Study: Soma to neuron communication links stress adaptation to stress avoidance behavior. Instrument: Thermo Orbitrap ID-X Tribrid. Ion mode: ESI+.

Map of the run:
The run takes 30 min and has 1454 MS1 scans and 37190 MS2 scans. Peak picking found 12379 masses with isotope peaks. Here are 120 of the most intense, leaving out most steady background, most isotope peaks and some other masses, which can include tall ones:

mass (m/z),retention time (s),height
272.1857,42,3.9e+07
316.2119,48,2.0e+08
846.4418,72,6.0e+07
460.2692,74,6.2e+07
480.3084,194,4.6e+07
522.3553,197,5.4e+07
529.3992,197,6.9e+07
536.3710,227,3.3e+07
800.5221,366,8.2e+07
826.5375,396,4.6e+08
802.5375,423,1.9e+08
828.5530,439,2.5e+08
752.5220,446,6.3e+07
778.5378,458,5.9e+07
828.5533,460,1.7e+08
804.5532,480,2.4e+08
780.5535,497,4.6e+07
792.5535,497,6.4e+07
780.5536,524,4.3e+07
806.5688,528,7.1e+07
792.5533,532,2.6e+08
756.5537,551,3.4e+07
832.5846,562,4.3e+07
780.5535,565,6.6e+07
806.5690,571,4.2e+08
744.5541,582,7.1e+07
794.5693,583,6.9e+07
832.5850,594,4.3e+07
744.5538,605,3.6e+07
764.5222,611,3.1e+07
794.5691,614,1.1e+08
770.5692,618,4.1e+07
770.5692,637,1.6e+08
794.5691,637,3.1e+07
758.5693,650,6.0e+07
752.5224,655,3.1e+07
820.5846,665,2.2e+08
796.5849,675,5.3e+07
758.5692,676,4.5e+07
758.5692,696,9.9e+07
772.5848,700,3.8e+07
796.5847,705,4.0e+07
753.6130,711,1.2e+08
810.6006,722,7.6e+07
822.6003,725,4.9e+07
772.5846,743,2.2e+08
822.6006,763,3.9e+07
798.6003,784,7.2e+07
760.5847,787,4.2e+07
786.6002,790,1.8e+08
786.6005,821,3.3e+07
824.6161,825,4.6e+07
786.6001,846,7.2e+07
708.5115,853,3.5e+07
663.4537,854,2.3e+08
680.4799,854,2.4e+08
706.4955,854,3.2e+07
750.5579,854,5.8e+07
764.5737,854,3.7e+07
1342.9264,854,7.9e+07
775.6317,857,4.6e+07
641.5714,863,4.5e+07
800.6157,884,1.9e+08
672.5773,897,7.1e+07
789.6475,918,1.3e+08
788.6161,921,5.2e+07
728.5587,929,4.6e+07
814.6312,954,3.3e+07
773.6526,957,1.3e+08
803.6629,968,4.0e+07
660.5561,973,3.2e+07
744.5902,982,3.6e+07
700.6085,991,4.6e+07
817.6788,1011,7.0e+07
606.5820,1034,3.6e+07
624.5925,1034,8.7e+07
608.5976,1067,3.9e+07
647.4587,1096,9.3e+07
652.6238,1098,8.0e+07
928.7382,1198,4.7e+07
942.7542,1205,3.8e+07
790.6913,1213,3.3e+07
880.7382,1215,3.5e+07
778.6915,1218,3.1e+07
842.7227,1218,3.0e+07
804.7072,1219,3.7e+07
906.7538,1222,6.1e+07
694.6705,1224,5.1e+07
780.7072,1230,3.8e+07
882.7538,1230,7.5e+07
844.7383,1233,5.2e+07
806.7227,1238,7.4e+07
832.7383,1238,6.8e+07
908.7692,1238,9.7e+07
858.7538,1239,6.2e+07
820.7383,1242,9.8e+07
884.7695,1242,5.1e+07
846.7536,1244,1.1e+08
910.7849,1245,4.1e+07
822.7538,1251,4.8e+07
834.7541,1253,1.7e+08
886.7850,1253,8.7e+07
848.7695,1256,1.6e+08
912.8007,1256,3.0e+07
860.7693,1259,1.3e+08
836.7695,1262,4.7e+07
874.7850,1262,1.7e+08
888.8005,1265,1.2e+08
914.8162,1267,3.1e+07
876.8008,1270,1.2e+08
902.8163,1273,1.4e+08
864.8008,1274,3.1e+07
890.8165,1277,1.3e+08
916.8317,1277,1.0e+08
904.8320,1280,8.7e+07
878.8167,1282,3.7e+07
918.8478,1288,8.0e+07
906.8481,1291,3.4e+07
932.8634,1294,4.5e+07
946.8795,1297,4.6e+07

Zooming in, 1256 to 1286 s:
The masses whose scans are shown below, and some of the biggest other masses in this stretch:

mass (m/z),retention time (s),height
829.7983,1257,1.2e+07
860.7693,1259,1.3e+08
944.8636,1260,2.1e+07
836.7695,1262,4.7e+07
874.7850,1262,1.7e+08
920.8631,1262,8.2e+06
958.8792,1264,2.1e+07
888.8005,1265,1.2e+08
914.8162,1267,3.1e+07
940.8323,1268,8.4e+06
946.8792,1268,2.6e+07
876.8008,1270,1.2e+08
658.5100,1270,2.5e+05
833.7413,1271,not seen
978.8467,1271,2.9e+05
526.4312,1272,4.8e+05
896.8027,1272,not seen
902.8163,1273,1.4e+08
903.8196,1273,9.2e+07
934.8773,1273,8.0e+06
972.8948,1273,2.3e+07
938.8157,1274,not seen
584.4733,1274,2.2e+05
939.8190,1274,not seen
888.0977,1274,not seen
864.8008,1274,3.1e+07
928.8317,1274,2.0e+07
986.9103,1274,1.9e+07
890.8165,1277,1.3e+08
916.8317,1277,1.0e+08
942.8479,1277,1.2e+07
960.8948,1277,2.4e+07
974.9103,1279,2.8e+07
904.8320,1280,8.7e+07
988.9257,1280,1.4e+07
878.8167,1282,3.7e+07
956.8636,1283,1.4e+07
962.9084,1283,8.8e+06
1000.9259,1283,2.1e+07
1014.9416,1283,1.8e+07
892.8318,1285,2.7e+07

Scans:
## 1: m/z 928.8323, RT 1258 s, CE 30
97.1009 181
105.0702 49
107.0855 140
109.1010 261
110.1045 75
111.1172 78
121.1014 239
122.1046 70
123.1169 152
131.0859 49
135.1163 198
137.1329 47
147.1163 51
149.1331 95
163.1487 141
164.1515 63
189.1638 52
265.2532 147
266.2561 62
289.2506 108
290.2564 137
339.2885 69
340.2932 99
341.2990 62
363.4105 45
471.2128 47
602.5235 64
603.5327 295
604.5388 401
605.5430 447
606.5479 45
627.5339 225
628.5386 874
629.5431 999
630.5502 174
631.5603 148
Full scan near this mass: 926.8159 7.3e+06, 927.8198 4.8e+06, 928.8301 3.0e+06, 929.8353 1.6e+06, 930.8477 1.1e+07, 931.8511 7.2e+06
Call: Composition C59H110NO6+; not identified further.

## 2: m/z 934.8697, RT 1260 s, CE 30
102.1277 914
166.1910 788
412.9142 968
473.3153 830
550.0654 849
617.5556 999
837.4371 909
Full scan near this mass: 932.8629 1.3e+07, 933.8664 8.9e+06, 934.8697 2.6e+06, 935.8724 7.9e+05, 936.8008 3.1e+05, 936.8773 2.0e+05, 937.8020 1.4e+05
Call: Tentative composition C59H114NO6+. What was isolated is the M+2 isotope of that ion.

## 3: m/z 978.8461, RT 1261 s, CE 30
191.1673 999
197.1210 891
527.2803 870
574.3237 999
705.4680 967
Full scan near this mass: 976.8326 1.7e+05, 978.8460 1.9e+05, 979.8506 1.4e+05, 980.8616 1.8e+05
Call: Tentative composition C63H112NO6+. A better scan would help confirm this. Much of the strong signal is not assigned to this ion.

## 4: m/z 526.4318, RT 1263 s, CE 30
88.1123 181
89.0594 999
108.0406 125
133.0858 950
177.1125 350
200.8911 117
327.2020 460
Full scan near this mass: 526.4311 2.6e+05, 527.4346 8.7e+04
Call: Ion C27H60NO8+, likely [M+NH4]+ of C27H56O8; structure open. Class: Organooxygen compounds.
Chance of each structure for C27H56O8 [M+NH4]+:
  CCCCCCCCCCCCCOCCOCCOCCOCCOCCOCCOCCO: 0.19
  CCCCCCCCCCCC(C)OCCOCCOCCOCCOCCOCCOCCO (in silico): 0.10
  something else: 0.71

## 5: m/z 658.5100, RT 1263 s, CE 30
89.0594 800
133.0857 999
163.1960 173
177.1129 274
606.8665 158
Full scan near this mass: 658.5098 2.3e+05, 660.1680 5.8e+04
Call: Ion C33H72NO11+, likely [M+NH4]+ of C33H68O11; structure open. Class: Organooxygen compounds.
Chance of each structure for C33H68O11 [M+NH4]+:
  C13-Alcohol-10-ethoxylate, CCCCCCCCCCCCCOCCOCCOCCOCCOCCOCCOCCOCCOCCOCCO: 0.18
  something else: 0.82
Annotated peaks:
  89.0594: C4H9O2+
  133.0857: C6H13O3+

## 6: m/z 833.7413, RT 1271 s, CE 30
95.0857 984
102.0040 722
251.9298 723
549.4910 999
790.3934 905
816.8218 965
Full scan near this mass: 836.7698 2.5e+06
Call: Tentative composition C52H98NO6+. What was isolated is the M+1 isotope of that ion.

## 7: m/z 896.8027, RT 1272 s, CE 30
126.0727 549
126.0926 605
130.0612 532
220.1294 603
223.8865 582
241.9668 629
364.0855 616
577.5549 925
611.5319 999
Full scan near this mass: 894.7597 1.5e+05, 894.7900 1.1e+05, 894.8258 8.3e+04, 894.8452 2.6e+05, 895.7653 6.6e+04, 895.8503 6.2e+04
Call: Tentative composition C56H107NNaO5+. This ion alone may not settle the call.

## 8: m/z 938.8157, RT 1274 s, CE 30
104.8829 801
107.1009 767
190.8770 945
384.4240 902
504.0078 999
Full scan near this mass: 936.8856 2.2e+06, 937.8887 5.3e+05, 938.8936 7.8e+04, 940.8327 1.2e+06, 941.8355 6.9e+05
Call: Tentative composition C60H108NO6+. A better scan would help confirm this. Much of the strong signal is not assigned to this ion.

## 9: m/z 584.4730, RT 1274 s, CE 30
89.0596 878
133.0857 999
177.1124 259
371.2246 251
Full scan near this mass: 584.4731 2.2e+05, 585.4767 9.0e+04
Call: Tentatively CCCCCCCCCCCCCCOCCOCCOCCOCCOCCOCCOCCOCCO or a related isomer (C30H62O9, [M+NH4]+). Class: Organooxygen compounds.
Annotated peaks:
  89.0596: C4H9O2+
  133.0857: C6H13O3+
  177.1124: C8H17O4+

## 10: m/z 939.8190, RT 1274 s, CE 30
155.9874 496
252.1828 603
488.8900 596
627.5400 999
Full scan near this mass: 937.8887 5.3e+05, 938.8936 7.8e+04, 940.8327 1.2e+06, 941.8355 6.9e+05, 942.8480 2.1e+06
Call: Tentative composition C60H108NO6+. What was isolated is the M+1 isotope of that ion.

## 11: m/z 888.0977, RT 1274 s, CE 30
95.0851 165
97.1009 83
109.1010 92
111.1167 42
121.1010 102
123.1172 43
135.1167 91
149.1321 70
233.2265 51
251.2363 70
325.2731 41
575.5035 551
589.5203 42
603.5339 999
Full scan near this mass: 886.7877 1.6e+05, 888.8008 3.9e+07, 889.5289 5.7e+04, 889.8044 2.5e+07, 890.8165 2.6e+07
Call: By mass alone: 149.1321 C11H17+, 135.1167 C10H15+, 121.1010 C9H13+, 109.1010 C8H13+, 97.1009 C7H13+, 95.0851 C7H11+. No confident formula. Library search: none.

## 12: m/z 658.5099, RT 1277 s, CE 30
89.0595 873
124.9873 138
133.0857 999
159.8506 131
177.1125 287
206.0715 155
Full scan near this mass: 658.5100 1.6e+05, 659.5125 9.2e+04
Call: Ion C33H72NO11+, likely [M+NH4]+ of C33H68O11; structure open. Class: Organooxygen compounds.
Chance of each structure for C33H68O11 [M+NH4]+:
  C13-Alcohol-10-ethoxylate, CCCCCCCCCCCCCOCCOCCOCCOCCOCCOCCOCCOCCOCCOCCO: 0.23
  CCCCCCCCCCCC(C)OCCOCCOCCOCCOCCOCCOCCOCCOCCOCCO: 0.20
  CC(C)CCCCCCCCCCOCCOCCOCCOCCOCCOCCOCCOCCOCCOCCO: 0.05
  something else: 0.52
Annotated peaks:
  89.0595: C4H9O2+
  133.0857: C6H13O3+
  177.1125: C8H17O4+

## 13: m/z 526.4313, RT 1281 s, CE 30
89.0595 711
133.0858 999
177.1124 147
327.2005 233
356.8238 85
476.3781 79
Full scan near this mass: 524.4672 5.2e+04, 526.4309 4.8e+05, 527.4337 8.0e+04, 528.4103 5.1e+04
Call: Ion C27H60NO8+, likely [M+NH4]+ of C27H56O8; structure open. Class: Organooxygen compounds.
Chance of each structure for C27H56O8 [M+NH4]+:
  CCCCCCCCCCCCCOCCOCCOCCOCCOCCOCCOCCO: 0.19
  CCCCCCCCCCCC(C)OCCOCCOCCOCCOCCOCCOCCO (in silico): 0.10
  something else: 0.71
Annotated peaks:
  327.2005: C14H31O8+

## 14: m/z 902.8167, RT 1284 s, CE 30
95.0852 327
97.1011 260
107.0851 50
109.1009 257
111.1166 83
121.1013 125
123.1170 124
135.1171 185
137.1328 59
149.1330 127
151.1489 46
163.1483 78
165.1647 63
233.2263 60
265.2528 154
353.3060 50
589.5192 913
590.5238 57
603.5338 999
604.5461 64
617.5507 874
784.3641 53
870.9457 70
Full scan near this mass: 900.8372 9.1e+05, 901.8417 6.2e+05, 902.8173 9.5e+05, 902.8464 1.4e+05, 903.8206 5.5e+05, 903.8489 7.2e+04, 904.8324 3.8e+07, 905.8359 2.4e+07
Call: Lipid: TG 54:3 (C57H104O6, [M+NH4]+).
Annotated peaks:
  95.0852: C7H11+
  97.1011: C7H13+
  107.0851: C8H11+
  109.1009: C8H13+
  111.1166: C8H15+
  121.1013: C9H13+
  123.1170: C9H15+
  135.1171: C10H15+
  137.1328: C10H17+
  149.1330: C11H17+
  163.1483: C12H19+
  233.2263: C17H29+
  265.2528: C18H33O+
  589.5192: C38H69O4+
  603.5338: C39H71O4+
  617.5507: C40H73O4+

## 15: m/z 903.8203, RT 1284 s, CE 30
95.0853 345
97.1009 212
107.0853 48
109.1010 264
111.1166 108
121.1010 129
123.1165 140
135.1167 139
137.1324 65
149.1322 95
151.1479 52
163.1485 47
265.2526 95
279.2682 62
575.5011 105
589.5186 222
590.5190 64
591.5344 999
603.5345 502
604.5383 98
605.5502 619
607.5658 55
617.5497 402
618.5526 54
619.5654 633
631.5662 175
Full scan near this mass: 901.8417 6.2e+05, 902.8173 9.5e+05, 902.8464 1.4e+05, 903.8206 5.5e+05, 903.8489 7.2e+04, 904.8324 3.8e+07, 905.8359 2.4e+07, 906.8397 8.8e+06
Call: Tentative composition C57H108NO6+.

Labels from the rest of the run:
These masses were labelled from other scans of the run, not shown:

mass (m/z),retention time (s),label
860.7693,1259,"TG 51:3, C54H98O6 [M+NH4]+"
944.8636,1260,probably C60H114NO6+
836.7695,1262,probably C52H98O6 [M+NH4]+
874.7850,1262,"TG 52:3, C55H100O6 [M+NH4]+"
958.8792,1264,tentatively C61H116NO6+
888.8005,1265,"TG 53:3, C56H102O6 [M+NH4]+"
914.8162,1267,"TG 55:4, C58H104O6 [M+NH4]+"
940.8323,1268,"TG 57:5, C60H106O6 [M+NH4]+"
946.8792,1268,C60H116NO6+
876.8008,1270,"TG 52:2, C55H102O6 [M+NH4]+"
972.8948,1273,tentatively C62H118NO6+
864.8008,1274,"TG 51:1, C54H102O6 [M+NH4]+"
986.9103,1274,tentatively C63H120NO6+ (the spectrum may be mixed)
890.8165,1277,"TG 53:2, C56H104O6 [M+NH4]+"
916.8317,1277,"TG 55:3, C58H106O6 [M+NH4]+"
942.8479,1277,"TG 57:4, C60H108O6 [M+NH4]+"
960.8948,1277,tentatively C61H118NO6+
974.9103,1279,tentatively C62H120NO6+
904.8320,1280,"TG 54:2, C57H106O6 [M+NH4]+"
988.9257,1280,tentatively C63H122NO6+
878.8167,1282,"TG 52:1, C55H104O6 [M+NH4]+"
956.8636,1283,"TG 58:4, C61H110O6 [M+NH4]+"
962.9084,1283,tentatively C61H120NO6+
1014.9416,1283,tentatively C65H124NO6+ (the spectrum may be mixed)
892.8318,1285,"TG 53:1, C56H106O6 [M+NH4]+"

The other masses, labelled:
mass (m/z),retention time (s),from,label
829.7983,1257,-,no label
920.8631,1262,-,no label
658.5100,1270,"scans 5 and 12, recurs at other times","probably C33H68O11 [M+NH4]+ (perhaps background, or a peak's tail)"
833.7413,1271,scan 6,"perhaps an isotope peak of C52H98NO6+ (not in the survey scan, so doubtful)"
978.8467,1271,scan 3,tentatively C63H112NO6+ (the spectrum may be mixed)
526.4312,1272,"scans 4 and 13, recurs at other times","probably C27H56O8 [M+NH4]+ (perhaps background, or a peak's tail)"
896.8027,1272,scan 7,"tentatively C56H107NNaO5+ (not in the survey scan, so doubtful)"
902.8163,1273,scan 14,"TG 54:3, C57H104O6 [M+NH4]+"
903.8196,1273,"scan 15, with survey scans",probably an isotope peak of 902.8163
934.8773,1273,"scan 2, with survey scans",probably an isotope peak of 932.8631
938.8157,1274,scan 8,"tentatively C60H108NO6+ (the spectrum may be mixed) (not in the survey scan, so doubtful)"
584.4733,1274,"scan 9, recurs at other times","tentatively CCCCCCCCCCCCCCOCCOCCOCCOCCOCCOCCOCCOCCO or an isomer, C30H62O9 [M+NH4]+, usually a lab contaminant (perhaps background, or a peak's tail)"
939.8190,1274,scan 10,"perhaps an isotope peak of C60H108NO6+ (not in the survey scan, so doubtful)"
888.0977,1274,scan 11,no label
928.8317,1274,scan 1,probably C59H110NO6+
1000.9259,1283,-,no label